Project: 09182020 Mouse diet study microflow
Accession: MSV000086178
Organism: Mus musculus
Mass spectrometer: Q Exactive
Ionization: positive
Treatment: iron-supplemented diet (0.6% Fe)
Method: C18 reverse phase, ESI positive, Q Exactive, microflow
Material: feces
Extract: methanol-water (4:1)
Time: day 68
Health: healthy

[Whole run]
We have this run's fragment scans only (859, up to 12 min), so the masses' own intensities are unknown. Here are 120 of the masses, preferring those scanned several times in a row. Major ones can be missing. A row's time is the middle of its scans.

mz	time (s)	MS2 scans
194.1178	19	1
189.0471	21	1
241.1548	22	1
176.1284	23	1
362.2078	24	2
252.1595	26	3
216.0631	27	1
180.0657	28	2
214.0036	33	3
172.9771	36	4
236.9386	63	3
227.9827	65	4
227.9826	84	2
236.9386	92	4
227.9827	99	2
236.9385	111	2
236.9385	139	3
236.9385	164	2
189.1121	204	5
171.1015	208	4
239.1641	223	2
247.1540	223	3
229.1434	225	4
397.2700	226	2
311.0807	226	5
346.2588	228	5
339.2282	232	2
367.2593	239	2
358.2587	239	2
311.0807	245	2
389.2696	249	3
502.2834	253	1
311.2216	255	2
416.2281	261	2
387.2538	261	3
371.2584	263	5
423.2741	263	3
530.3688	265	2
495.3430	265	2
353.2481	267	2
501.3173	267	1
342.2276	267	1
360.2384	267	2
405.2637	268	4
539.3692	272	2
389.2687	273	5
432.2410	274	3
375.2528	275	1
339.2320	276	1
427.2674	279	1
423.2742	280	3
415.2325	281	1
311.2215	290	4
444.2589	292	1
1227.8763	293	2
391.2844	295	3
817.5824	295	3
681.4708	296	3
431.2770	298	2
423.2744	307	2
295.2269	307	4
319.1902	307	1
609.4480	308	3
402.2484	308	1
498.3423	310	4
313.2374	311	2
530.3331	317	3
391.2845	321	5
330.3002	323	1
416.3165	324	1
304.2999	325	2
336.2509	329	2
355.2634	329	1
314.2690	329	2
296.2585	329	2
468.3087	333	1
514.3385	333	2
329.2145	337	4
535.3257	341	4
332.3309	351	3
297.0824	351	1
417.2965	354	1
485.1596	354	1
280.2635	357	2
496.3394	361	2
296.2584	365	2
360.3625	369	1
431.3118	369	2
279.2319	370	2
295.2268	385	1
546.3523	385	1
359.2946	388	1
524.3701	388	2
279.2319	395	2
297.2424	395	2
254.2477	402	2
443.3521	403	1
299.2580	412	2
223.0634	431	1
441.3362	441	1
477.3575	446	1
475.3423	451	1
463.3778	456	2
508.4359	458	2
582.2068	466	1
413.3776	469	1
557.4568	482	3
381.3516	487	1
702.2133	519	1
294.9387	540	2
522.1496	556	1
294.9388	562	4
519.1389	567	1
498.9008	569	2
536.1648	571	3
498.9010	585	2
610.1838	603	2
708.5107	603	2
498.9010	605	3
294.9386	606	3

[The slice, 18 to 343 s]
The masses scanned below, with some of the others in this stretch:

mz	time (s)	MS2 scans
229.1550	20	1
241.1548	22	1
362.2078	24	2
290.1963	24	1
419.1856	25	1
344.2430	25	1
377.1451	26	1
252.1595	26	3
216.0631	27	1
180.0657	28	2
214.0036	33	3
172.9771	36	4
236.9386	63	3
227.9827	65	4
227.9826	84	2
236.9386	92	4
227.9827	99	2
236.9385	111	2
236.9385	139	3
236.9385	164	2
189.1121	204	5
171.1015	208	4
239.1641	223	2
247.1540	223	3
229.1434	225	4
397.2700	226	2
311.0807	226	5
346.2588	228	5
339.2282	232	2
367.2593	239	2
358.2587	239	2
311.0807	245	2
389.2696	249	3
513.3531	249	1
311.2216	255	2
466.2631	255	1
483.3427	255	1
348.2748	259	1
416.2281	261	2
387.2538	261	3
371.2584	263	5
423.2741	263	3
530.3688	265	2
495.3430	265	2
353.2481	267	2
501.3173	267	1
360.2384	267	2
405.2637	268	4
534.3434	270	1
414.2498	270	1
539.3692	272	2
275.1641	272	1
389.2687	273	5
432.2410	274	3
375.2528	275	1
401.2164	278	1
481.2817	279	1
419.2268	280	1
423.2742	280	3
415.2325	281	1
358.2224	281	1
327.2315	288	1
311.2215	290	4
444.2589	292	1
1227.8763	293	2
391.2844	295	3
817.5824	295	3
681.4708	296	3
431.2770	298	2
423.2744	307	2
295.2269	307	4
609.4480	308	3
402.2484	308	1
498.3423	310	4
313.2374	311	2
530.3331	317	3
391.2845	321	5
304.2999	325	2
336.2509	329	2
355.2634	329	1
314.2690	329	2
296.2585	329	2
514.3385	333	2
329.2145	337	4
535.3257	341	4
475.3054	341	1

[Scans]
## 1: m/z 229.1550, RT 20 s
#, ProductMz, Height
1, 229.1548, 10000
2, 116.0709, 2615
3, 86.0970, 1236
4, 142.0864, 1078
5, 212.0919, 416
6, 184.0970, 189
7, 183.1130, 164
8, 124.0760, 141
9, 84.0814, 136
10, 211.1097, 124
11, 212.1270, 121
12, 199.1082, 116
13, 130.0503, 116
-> Ion formula C11H21N2O3+; adduct and structure open. Likely class: Carboxylic acids and derivatives.
Assigned peaks: 229.1548 = precursor | 199.1082 = C9H15N2O3+ loss of C2H6 | 184.0970 = C9H14NO3+ loss of C2H7N | 183.1130 = C9H15N2O2+ loss of C2H6O | 142.0864 = C7H12NO2+ loss of C4H9NO | 130.0503 = C5H8NO3+ loss of C6H13N | 124.0760 = C7H10NO+ | 116.0709 = C5H10NO2+ | 86.0970 = C5H12N+ | 84.0814 = C5H10N+

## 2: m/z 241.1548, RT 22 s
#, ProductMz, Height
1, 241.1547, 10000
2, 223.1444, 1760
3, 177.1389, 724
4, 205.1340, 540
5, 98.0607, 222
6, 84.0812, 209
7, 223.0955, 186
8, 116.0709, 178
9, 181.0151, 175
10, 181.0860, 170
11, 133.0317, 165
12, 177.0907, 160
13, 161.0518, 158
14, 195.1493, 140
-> Ion formula C12H21N2O3+; adduct and structure open.
Assigned peaks: 241.1547 = precursor | 223.1444 = C12H19N2O2+ loss of H2O | 205.1340 = C12H17N2O+ loss of 2 H2O | 195.1493 = C11H19N2O+ loss of CH2O2 | 181.0860 = C10H13O3+ loss of C2H8N2 | 177.1389 = C11H17N2+ loss of CH2O2 + H2O | 177.0907 = C11H13O2+ | 116.0709 = C5H10NO2+ | 98.0607 = C5H8NO+ | 84.0812 = C5H10N+
Chance of each structure for C12H20N2O3 [M+H]+: 6-amino-2-(hex-5-ynoylamino)hexanoic acid, C#CCCCC(=O)NC(CCCCN)C(=O)O (6%) | Neohydroxyaspergillic Acid, CC(C)Cc1ncc(C(O)C(C)C)n(O)c1=O (3%) | CCC(C)(O)c1cnc(CC(C)C)c(=O)n1O (3%) | other (88%)

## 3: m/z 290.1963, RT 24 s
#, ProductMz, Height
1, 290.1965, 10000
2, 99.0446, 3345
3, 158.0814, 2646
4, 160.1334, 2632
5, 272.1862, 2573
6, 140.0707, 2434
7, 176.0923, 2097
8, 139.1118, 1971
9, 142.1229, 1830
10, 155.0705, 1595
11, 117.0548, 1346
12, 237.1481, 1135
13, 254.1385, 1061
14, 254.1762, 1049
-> Ion formula probably C14H28NO5+.
Assigned peaks: 290.1965 = precursor | 272.1862 = C14H26NO4+ loss of H2O | 254.1762 = C14H24NO3+ loss of 2 H2O | 237.1481 = C14H21O3+ loss of 2 H2O + NH3 | 176.0923 = C7H14NO4+ | 160.1334 = C8H18NO2+ | 158.0814 = C7H12NO3+ | 155.0705 = C8H11O3+ | 142.1229 = C8H16NO+ | 140.0707 = C7H10NO2+ | 139.1118 = C9H15O+ | 117.0548 = C5H9O3+ | 99.0446 = C5H7O2+

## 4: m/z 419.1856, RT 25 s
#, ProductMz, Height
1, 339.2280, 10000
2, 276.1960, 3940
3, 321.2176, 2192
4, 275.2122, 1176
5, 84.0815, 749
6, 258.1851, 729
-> Small ions: 84.0815 C5H10N+. Candidate ion formulas, none certain: C18H31N2O7S+ 0.11.

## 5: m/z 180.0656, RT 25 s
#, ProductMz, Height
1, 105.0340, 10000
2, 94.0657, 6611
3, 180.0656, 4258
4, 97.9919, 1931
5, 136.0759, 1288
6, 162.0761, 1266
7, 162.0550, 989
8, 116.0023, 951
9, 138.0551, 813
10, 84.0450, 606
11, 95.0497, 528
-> Ion C9H10NO3+, likely [M+H]+ of C9H9NO3; structure open. Likely class: Benzene and substituted derivatives.
Assigned peaks: 180.0656 = precursor | 162.0550 = C9H8NO2+ loss of H2O | 138.0551 = C7H8NO2+ loss of C2H2O | 136.0759 = C8H10NO+ loss of CO2 | 105.0340 = C7H5O+ loss of C2H5NO2 | 95.0497 = C6H7O+ loss of C3H3NO2 | 94.0657 = C6H8N+ loss of C3H2O3 | 84.0450 = C4H6NO+ loss of C5H4O2
Chance of each structure for C9H9NO3 [M+H]+: 4-Acetamidobenzoic acid, CC(=O)Nc1ccc(C(=O)O)cc1 (40%) | Hippuric acid, O=C(O)CNC(=O)c1ccccc1 (5%) | other (55%)

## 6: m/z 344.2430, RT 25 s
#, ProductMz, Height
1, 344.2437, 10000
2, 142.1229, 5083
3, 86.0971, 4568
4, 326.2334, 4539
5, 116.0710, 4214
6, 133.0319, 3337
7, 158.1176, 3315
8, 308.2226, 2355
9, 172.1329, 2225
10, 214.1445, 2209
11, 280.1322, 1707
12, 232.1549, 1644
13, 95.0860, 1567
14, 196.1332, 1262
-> Ion formula C18H34NO5+; adduct and structure open.
Assigned peaks: 344.2437 = precursor | 326.2334 = C18H32NO4+ loss of H2O | 308.2226 = C18H30NO3+ loss of 2 H2O | 232.1549 = C11H22NO4+ | 214.1445 = C11H20NO3+ | 196.1332 = C11H18NO2+ | 172.1329 = C9H18NO2+ | 158.1176 = C8H16NO2+ | 142.1229 = C8H16NO+ | 116.0710 = C5H10NO2+ | 95.0860 = C7H11+ | 86.0971 = C5H12N+

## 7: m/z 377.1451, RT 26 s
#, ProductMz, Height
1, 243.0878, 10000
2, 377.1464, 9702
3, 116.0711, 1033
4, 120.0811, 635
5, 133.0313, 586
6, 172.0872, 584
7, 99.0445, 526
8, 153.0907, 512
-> [M+H]+ of C17H20N4O6, probably Riboflavin, Cc1cc2nc3c(=O)[nH]c(=O)nc-3n(CC(O)C(O)C(O)CO)c2cc1C. Likely class: Pteridines and derivatives.
Assigned peaks: 377.1464 = precursor | 172.0872 = C10H10N3+ | 153.0907 = C9H13O2+ | 120.0811 = C8H10N+ | 116.0711 = C5H10NO2+ | 99.0445 = C5H7O2+
Chance of each structure for C17H20N4O6 [M+H]+: Riboflavin, Cc1cc2nc3c(=O)[nH]c(=O)nc-3n(CC(O)C(O)C(O)CO)c2cc1C (82%) | Cc1cc2nc(-c3nnco3)c(=O)n(CC(O)C(O)C(O)CO)c2cc1C (5%) | Cc1cc2nc3[nH]c(=O)n(CC(O)C(O)C(O)CO)c(=O)c3nc2cc1C (4%) | other (9%)

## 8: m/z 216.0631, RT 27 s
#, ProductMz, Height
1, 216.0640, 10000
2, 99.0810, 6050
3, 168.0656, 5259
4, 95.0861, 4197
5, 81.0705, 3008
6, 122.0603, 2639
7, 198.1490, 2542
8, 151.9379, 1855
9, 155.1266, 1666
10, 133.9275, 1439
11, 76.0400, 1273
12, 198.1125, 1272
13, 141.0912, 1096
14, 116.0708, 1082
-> Ion formula C10H11NNaO3+; adduct and structure open. This ion alone may not settle the call.

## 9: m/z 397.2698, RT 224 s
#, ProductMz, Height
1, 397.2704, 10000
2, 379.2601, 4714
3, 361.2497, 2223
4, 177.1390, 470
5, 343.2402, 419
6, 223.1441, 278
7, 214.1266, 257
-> Ion formula C21H37N2O5+; adduct and structure open.
Assigned peaks: 397.2704 = precursor | 379.2601 = C21H35N2O4+ loss of H2O | 361.2497 = C21H33N2O3+ loss of 2 H2O | 223.1441 = C12H19N2O2+ | 177.1390 = C11H17N2+

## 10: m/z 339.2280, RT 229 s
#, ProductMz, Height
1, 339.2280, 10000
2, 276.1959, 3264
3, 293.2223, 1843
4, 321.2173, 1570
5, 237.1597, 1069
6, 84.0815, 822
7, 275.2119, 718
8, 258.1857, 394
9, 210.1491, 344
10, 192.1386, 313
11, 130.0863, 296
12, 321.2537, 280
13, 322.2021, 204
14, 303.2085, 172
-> Ion formula C18H31N2O4+; adduct and structure open.
Assigned peaks: 339.2280 = precursor | 322.2021 = C18H28NO4+ loss of NH3 | 321.2173 = C18H29N2O3+ loss of H2O | 303.2085 = C18H27N2O2+ loss of 2 H2O | 293.2223 = C17H29N2O2+ loss of CH2O2 | 276.1959 = C17H26NO2+ loss of CH5NO2 | 275.2119 = C17H27N2O+ loss of CH2O2 + H2O | 258.1857 = C17H24NO+ | 237.1597 = C13H21N2O2+ | 210.1491 = C12H20NO2+ | 192.1386 = C12H18NO+ | 130.0863 = C6H12NO2+ | 84.0815 = C5H10N+

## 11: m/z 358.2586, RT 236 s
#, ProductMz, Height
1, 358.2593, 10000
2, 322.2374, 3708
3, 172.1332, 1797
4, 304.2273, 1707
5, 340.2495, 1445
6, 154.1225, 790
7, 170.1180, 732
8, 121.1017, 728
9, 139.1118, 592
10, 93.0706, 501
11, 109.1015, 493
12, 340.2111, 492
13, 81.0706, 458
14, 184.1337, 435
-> Ion C19H36NO5+, likely [M+H]+ of C19H35NO5; structure open.
Assigned peaks: 358.2593 = precursor | 340.2495 = C19H34NO4+ loss of H2O | 322.2374 = C19H32NO3+ loss of 2 H2O | 304.2273 = C19H30NO2+ loss of 3 H2O | 184.1337 = C10H18NO2+ | 172.1332 = C9H18NO2+ | 170.1180 = C9H16NO2+ | 154.1225 = C9H16NO+ | 139.1118 = C9H15O+ | 109.1015 = C8H13+ | 93.0706 = C7H9+ | 81.0706 = C6H9+

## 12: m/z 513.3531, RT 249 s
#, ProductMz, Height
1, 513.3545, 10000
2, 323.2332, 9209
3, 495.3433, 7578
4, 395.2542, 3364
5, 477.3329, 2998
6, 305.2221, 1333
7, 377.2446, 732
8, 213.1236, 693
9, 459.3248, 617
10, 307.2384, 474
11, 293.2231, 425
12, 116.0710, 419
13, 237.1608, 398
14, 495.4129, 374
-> Ion formula probably C27H49N2O7+.
Assigned peaks: 513.3545 = precursor | 495.3433 = C27H47N2O6+ loss of H2O | 477.3329 = C27H45N2O5+ loss of 2 H2O | 395.2542 = C21H35N2O5+ | 323.2332 = C18H31N2O3+ | 307.2384 = C18H31N2O2+ | 305.2221 = C18H29N2O2+ | 293.2231 = C17H29N2O2+ | 237.1608 = C13H21N2O2+ | 213.1236 = C10H17N2O3+ | 116.0710 = C5H10NO2+

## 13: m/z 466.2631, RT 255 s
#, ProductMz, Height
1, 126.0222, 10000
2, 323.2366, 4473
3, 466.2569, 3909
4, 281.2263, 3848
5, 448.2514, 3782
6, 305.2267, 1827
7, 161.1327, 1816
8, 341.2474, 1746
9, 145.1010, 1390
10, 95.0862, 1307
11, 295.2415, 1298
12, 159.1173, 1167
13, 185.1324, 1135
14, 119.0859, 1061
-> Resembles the [M+H-2H2O]+ spectrum of taurohyocholic acid (CC(CCC(=O)NCCS(=O)(=O)O)C1CCC2C3C(O)C(O)C4CC(O)CCC4(C)C3CCC12C, m/z 480.2778); the precursor differs by -CH2. Ion formula C25H40NO5S+. The formula is firmer than the structure.
Assigned peaks: 448.2514 = C25H38NO4S+ loss of H2O | 341.2474 = C23H33O2+ | 323.2366 = C23H31O+ | 305.2267 = C23H29+ | 185.1324 = C14H17+ | 161.1327 = C12H17+ | 159.1173 = C12H15+ | 145.1010 = C11H13+ | 126.0222 = C2H8NO3S+ | 119.0859 = C9H11+ | 95.0862 = C7H11+

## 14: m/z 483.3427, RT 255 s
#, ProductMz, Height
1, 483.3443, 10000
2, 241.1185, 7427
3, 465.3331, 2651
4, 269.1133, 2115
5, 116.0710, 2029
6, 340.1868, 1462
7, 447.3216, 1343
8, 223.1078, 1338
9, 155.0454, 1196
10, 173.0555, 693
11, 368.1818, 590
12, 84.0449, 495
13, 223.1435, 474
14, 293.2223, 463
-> Ion formula C26H47N2O6+; adduct and structure open.
Assigned peaks: 483.3443 = precursor | 465.3331 = C26H45N2O5+ loss of H2O | 447.3216 = C26H43N2O4+ loss of 2 H2O | 293.2223 = C17H29N2O2+ | 269.1133 = C12H17N2O5+ | 241.1185 = C11H17N2O4+ | 223.1078 = C11H15N2O3+ | 173.0555 = C6H9N2O4+ | 155.0454 = C6H7N2O3+ | 116.0710 = C5H10NO2+ | 84.0449 = C4H6NO+
Chance of each structure for C26H46N2O6 [M+H]+: COC(C(=O)NC1CCCCN(CCC2CCCCC2)C1=O)C(O)C(O)C(O)C=CC(C)(C)C (in silico) (11%) | other (89%)

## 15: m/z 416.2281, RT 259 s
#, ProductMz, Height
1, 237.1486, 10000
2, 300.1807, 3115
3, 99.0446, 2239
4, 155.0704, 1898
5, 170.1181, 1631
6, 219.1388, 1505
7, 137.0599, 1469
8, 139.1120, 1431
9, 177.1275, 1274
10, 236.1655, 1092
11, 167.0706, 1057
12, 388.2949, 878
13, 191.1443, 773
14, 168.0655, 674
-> Ion formula probably C20H34NO8+.
Assigned peaks: 300.1807 = C15H26NO5+ | 237.1486 = C14H21O3+ | 236.1655 = C14H22NO2+ | 219.1388 = C14H19O2+ | 191.1443 = C13H19O+ | 177.1275 = C12H17O+ | 170.1181 = C9H16NO2+ | 168.0655 = C8H10NO3+ | 167.0706 = C9H11O3+ | 155.0704 = C8H11O3+ | 139.1120 = C9H15O+ | 137.0599 = C8H9O2+ | 99.0446 = C5H7O2+

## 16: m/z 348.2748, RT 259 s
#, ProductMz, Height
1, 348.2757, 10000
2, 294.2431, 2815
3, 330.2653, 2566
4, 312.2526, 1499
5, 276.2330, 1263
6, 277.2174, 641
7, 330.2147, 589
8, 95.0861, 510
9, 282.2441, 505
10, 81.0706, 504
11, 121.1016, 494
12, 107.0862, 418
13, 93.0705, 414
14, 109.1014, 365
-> Ion C18H38NO5+, likely [M+H]+ of C18H37NO5; structure open.
Assigned peaks: 348.2757 = precursor | 330.2653 = C18H36NO4+ loss of H2O | 294.2431 = C18H32NO2+ loss of 3 H2O | 282.2441 = C17H32NO2+ | 277.2174 = C18H29O2+ | 276.2330 = C18H30NO+ | 109.1014 = C8H13+ | 107.0862 = C8H11+ | 95.0861 = C7H11+ | 93.0705 = C7H9+ | 81.0706 = C6H9+

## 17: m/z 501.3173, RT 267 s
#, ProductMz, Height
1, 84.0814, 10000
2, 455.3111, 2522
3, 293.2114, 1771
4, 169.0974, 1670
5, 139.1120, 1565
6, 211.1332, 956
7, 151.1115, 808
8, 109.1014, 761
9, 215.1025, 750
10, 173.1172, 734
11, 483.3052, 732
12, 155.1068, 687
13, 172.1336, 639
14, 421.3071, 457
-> Level 4: C25H44N2O8 | [M+H]+.
Assigned peaks: 455.3111 = C24H43N2O6+ loss of CH2O2 | 421.3071 = C24H41N2O4+ loss of CH4O4 | 293.2114 = C18H29O3+ | 215.1025 = C9H15N2O4+ | 211.1332 = C12H19O3+ | 173.1172 = C9H17O3+ | 172.1336 = C9H18NO2+ | 169.0974 = C8H13N2O2+ | 155.1068 = C9H15O2+ | 151.1115 = C10H15O+ | 139.1120 = C9H15O+ | 109.1014 = C8H13+ | 84.0814 = C5H10N+

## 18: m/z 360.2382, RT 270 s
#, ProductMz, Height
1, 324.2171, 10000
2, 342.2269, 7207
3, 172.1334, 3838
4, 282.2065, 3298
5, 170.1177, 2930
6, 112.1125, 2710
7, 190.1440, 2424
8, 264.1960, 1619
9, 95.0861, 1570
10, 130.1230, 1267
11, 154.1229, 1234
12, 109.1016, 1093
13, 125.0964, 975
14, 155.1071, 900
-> Ion C18H34NO6+, likely [M+H]+ of C18H33NO6; structure open.
Assigned peaks: 342.2269 = C18H32NO5+ loss of H2O | 324.2171 = C18H30NO4+ loss of 2 H2O | 282.2065 = C16H28NO3+ loss of C2H6O3 | 264.1960 = C16H26NO2+ | 190.1440 = C9H20NO3+ | 172.1334 = C9H18NO2+ | 170.1177 = C9H16NO2+ | 155.1071 = C9H15O2+ | 154.1229 = C9H16NO+ | 130.1230 = C7H16NO+ | 125.0964 = C8H13O+ | 112.1125 = C7H14N+ | 109.1016 = C8H13+ | 95.0861 = C7H11+

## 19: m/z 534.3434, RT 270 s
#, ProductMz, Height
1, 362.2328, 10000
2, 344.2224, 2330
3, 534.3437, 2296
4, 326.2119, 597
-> Formula only (level 4): C30H47NO7, [M+H]+.
Assigned peaks: 534.3437 = precursor | 362.2328 = C21H32NO4+ | 344.2224 = C21H30NO3+ | 326.2119 = C21H28NO2+

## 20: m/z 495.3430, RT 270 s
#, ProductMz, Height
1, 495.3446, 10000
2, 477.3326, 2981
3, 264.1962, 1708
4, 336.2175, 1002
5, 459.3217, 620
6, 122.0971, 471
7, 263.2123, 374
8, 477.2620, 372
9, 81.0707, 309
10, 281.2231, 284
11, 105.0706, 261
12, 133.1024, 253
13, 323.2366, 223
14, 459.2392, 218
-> Ion formula probably C27H47N2O6+. This ion alone may not settle the call.
Assigned peaks: 495.3446 = precursor | 477.3326 = C27H45N2O5+ loss of H2O | 459.3217 = C27H43N2O4+ loss of 2 H2O | 336.2175 = C19H30NO4+ | 281.2231 = C16H29N2O2+ | 264.1962 = C16H26NO2+ | 263.2123 = C16H27N2O+ | 122.0971 = C8H12N+ | 105.0706 = C8H9+ | 81.0707 = C6H9+

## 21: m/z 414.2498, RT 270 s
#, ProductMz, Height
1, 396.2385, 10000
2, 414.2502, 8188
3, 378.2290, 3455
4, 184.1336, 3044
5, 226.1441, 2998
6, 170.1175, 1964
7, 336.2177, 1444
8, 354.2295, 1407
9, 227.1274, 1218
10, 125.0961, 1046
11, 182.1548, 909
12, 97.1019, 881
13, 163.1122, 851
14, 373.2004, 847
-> Neutral losses: 2 H2O to 378.2290, C2H4O2 to 354.2295. Candidate ion formulas, none certain: C21H36NO7+ 0.74. If right, neutral C21H35NO7, [M+H]+. Assuming C21H36NO7+: assigned product ions: 396.2385 C21H34NO6+, 378.2290 C21H32NO5+, 354.2295 C19H32NO5+, 336.2177 C19H30NO4+, 227.1274 C12H19O4+, 226.1441 C12H20NO3+, 184.1336 C10H18NO2+, 182.1548 C11H20NO+, 170.1175 C9H16NO2+, 163.1122 C11H15O+, 125.0961 C8H13O+, 97.1019 C7H13+.

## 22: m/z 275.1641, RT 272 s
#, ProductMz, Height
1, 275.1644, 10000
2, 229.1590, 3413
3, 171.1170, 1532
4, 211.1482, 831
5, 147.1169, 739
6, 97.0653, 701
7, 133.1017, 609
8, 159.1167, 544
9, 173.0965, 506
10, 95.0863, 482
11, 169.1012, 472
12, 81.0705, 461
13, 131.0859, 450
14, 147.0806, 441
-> Ion formula C17H23O3+; adduct and structure open.
Assigned peaks: 275.1644 = precursor | 229.1590 = C16H21O+ loss of CH2O2 | 211.1482 = C16H19+ loss of CH2O2 + H2O | 173.0965 = C12H13O+ | 171.1170 = C13H15+ | 169.1012 = C13H13+ | 159.1167 = C12H15+ | 147.1169 = C11H15+ | 147.0806 = C10H11O+ | 131.0859 = C10H11+ | 97.0653 = C6H9O+ | 95.0863 = C7H11+ | 81.0705 = C6H9+

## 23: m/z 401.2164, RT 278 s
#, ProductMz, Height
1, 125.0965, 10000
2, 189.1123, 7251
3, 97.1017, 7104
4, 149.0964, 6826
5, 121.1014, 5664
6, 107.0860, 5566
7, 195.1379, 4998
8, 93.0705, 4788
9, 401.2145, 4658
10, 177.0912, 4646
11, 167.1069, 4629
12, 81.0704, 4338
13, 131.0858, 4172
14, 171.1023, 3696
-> Ion C20H33O8+, likely [M+H]+ of C20H32O8; structure open.
Assigned peaks: 401.2145 = precursor | 195.1379 = C12H19O2+ | 189.1123 = C9H17O4+ | 177.0912 = C11H13O2+ | 171.1023 = C9H15O3+ | 167.1069 = C10H15O2+ | 149.0964 = C10H13O+ | 131.0858 = C10H11+ | 125.0965 = C8H13O+ | 107.0860 = C8H11+ | 97.1017 = C7H13+ | 93.0705 = C7H9+ | 81.0704 = C6H9+

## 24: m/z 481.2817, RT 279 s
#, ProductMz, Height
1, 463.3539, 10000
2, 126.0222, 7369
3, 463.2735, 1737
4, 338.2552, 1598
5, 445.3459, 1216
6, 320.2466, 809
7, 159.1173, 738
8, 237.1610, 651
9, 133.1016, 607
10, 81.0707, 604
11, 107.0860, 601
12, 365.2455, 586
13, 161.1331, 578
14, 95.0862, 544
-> Neutral losses: H2O to 463.2735. Small ions: 161.1331 C12H17+, 159.1173 C12H15+, 107.0860 C8H11+, 95.0862 C7H11+.

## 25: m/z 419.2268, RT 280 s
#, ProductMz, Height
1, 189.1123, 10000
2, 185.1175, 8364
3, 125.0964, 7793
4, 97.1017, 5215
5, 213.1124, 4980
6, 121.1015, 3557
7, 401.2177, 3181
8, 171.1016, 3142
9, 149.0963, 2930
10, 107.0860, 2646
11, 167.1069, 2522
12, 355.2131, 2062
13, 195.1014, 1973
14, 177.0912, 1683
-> Ion formula probably C20H35O9+. This ion alone may not settle the call.
Assigned peaks: 401.2177 = C20H33O8+ loss of H2O | 355.2131 = C19H31O6+ loss of CH2O2 + H2O | 213.1124 = C11H17O4+ | 195.1014 = C11H15O3+ | 189.1123 = C9H17O4+ | 185.1175 = C10H17O3+ | 177.0912 = C11H13O2+ | 171.1016 = C9H15O3+ | 167.1069 = C10H15O2+ | 149.0963 = C10H13O+ | 125.0964 = C8H13O+ | 107.0860 = C8H11+ | 97.1017 = C7H13+

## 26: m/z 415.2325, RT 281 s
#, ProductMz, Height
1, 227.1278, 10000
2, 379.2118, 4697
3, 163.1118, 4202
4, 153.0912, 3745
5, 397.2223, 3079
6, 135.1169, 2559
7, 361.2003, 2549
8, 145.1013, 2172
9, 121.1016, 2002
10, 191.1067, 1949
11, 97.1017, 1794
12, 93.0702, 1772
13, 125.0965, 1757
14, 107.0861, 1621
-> Ion formula probably C21H35O8+.
Assigned peaks: 397.2223 = C21H33O7+ loss of H2O | 379.2118 = C21H31O6+ loss of 2 H2O | 227.1278 = C12H19O4+ | 191.1067 = C12H15O2+ | 163.1118 = C11H15O+ | 153.0912 = C9H13O2+ | 145.1013 = C11H13+ | 135.1169 = C10H15+ | 125.0965 = C8H13O+ | 107.0861 = C8H11+ | 97.1017 = C7H13+ | 93.0702 = C7H9+

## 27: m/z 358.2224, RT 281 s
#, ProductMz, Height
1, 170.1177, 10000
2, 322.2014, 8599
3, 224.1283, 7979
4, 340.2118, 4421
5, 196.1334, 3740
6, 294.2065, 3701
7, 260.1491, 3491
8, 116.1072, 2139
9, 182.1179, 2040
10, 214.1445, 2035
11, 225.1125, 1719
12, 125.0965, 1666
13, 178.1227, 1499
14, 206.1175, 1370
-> Ion C18H32NO6+, likely [M+H]+ of C18H31NO6; structure open.
Assigned peaks: 340.2118 = C18H30NO5+ loss of H2O | 322.2014 = C18H28NO4+ loss of 2 H2O | 294.2065 = C17H28NO3+ loss of CH2O2 + H2O | 260.1491 = C12H22NO5+ loss of C6H10O | 225.1125 = C12H17O4+ | 224.1283 = C12H18NO3+ | 214.1445 = C11H20NO3+ | 196.1334 = C11H18NO2+ | 182.1179 = C10H16NO2+ | 178.1227 = C11H16NO+ | 170.1177 = C9H16NO2+ | 125.0965 = C8H13O+ | 116.1072 = C6H14NO+

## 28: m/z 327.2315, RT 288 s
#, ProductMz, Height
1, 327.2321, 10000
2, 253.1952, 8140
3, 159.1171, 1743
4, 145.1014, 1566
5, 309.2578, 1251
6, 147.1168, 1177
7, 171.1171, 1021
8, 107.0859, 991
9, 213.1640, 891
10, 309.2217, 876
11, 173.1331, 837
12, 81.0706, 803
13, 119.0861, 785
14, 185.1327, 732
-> Ion formula C22H31O2+; adduct and structure open.
Assigned peaks: 327.2321 = precursor | 309.2217 = C22H29O+ loss of H2O | 253.1952 = C19H25+ loss of C3H6O2 | 213.1640 = C16H21+ | 185.1327 = C14H17+ | 173.1331 = C13H17+ | 171.1171 = C13H15+ | 159.1171 = C12H15+ | 147.1168 = C11H15+ | 145.1014 = C11H13+ | 119.0861 = C9H11+ | 107.0859 = C8H11+ | 81.0706 = C6H9+

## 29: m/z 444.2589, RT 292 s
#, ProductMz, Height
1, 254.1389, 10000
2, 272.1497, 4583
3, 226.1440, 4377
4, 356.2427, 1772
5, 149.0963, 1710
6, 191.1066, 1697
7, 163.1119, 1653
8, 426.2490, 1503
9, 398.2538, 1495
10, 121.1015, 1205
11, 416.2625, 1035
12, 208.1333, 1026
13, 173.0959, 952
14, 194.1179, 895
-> Ion C22H38NO8+, likely [M+H]+ of C22H37NO8; structure open.
Assigned peaks: 426.2490 = C22H36NO7+ loss of H2O | 398.2538 = C21H36NO6+ loss of CH2O2 | 356.2427 = C19H34NO5+ loss of C3H4O3 | 272.1497 = C13H22NO5+ | 254.1389 = C13H20NO4+ | 226.1440 = C12H20NO3+ | 208.1333 = C12H18NO2+ | 194.1179 = C11H16NO2+ | 191.1066 = C12H15O2+ | 173.0959 = C12H13O+ | 163.1119 = C11H15O+ | 149.0963 = C10H13O+

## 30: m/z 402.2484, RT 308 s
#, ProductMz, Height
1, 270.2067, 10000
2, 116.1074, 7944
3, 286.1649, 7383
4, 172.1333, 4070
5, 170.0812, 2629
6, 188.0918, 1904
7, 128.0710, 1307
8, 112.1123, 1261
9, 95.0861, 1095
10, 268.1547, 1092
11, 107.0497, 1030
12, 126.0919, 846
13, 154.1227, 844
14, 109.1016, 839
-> Ion formula probably C20H36NO7+.
Assigned peaks: 286.1649 = C14H24NO5+ | 270.2067 = C15H28NO3+ | 268.1547 = C14H22NO4+ | 188.0918 = C8H14NO4+ | 172.1333 = C9H18NO2+ | 170.0812 = C8H12NO3+ | 154.1227 = C9H16NO+ | 128.0710 = C6H10NO2+ | 126.0919 = C7H12NO+ | 116.1074 = C6H14NO+ | 112.1123 = C7H14N+ | 109.1016 = C8H13+ | 107.0497 = C7H7O+ | 95.0861 = C7H11+

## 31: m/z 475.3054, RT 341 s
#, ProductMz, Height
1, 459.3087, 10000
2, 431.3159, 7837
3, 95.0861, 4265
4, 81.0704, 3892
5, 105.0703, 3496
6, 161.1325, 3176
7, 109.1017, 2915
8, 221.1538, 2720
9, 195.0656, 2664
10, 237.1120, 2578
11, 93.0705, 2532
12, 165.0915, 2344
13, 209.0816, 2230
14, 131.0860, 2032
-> Ion C28H43O6+, likely [M+H]+ of C28H42O6; structure open.
Assigned peaks: 431.3159 = C27H43O4+ loss of CO2 | 237.1120 = C13H17O4+ | 221.1538 = C14H21O2+ | 209.0816 = C11H13O4+ | 195.0656 = C10H11O4+ | 165.0915 = C10H13O2+ | 161.1325 = C12H17+ | 131.0860 = C10H11+ | 109.1017 = C8H13+ | 105.0703 = C8H9+ | 95.0861 = C7H11+ | 93.0705 = C7H9+ | 81.0704 = C6H9+
Chance of each structure for C28H42O6 [M+H]+: Ambruticin, CCC1OC(C(C)=CC(C)C=CC2C(C)C2C=CC2OC(CC(=O)O)CC(O)C2O)CC=C1C (47%) | other (53%)

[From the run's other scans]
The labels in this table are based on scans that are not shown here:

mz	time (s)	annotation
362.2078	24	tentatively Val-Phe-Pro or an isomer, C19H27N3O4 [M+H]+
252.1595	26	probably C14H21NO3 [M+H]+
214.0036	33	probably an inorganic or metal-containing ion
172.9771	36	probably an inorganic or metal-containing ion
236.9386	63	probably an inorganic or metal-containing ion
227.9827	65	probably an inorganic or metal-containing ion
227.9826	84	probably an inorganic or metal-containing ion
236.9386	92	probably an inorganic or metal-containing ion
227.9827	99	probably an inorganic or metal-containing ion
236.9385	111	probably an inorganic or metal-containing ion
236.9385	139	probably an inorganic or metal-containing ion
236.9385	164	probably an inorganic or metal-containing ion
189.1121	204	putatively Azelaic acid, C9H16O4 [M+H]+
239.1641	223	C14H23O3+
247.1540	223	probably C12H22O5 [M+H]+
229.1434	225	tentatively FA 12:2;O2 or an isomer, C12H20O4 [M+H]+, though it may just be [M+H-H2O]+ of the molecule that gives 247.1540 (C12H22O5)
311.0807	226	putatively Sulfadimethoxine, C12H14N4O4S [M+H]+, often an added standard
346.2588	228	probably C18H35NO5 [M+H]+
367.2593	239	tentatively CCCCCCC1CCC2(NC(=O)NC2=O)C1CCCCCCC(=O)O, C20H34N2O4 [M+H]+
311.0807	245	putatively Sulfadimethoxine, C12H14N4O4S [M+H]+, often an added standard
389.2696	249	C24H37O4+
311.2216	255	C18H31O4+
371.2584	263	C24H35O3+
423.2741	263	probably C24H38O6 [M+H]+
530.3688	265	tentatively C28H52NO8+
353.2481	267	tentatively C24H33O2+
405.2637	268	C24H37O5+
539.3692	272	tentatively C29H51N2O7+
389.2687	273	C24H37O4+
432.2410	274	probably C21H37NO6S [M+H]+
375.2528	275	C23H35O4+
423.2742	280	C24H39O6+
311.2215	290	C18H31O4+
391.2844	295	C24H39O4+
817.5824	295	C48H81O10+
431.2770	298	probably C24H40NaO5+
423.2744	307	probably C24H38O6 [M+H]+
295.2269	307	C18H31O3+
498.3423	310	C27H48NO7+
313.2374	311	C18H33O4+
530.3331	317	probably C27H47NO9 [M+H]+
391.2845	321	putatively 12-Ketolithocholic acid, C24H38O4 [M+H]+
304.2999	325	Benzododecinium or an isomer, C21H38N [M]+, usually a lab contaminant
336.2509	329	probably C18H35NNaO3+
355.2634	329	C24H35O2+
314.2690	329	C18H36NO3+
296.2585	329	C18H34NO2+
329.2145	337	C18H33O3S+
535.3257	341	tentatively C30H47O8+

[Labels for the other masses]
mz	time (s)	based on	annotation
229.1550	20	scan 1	C11H21N2O3+
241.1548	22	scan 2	C12H21N2O3+
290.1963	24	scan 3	tentatively C14H28NO5+
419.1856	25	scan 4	unlabelled
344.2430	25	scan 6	C18H34NO5+
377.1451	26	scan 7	likely Riboflavin, C17H20N4O6 [M+H]+
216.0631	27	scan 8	probably C10H11NNaO3+
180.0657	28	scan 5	probably C9H9NO3 [M+H]+
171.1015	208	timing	probably [M+H-H2O]+ of the molecule that gives 189.1121 (putatively Azelaic acid)
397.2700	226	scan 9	C21H37N2O5+
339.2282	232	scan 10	C18H31N2O4+
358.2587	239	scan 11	probably C19H35NO5 [M+H]+
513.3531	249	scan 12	tentatively C27H49N2O7+
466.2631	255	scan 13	C25H40NO5S+
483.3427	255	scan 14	C26H47N2O6+
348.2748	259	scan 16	probably C18H37NO5 [M+H]+
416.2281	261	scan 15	tentatively C20H34NO8+
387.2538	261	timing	probably [M+H-2H2O]+ of the molecule that gives 423.2741 (C24H38O6)
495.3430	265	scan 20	tentatively C27H47N2O6+
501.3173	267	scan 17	probably C25H44N2O8 [M+H]+
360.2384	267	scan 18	probably C18H33NO6 [M+H]+
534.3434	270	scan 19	probably C30H47NO7 [M+H]+
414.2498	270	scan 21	unlabelled
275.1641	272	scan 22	C17H23O3+
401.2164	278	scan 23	probably C20H32O8 [M+H]+
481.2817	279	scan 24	unlabelled
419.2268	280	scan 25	tentatively C20H35O9+
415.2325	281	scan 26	tentatively C21H35O8+
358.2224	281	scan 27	probably C18H31NO6 [M+H]+
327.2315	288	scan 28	C22H31O2+
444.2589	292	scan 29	probably C22H37NO8 [M+H]+
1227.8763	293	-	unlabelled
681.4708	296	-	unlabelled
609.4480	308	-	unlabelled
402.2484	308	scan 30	tentatively C20H36NO7+
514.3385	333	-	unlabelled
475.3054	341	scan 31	probably C28H42O6 [M+H]+

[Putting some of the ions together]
- At 204 s, 2 masses probably come from one molecule, putatively Azelaic acid (C9H16O4): 189.1121 [M+H]+ and 171.1015 [M+H-H2O]+.
- At 263 s, 2 masses probably come from one molecule, C24H38O6: 423.2741 [M+H]+ and 387.2538 [M+H-2H2O]+.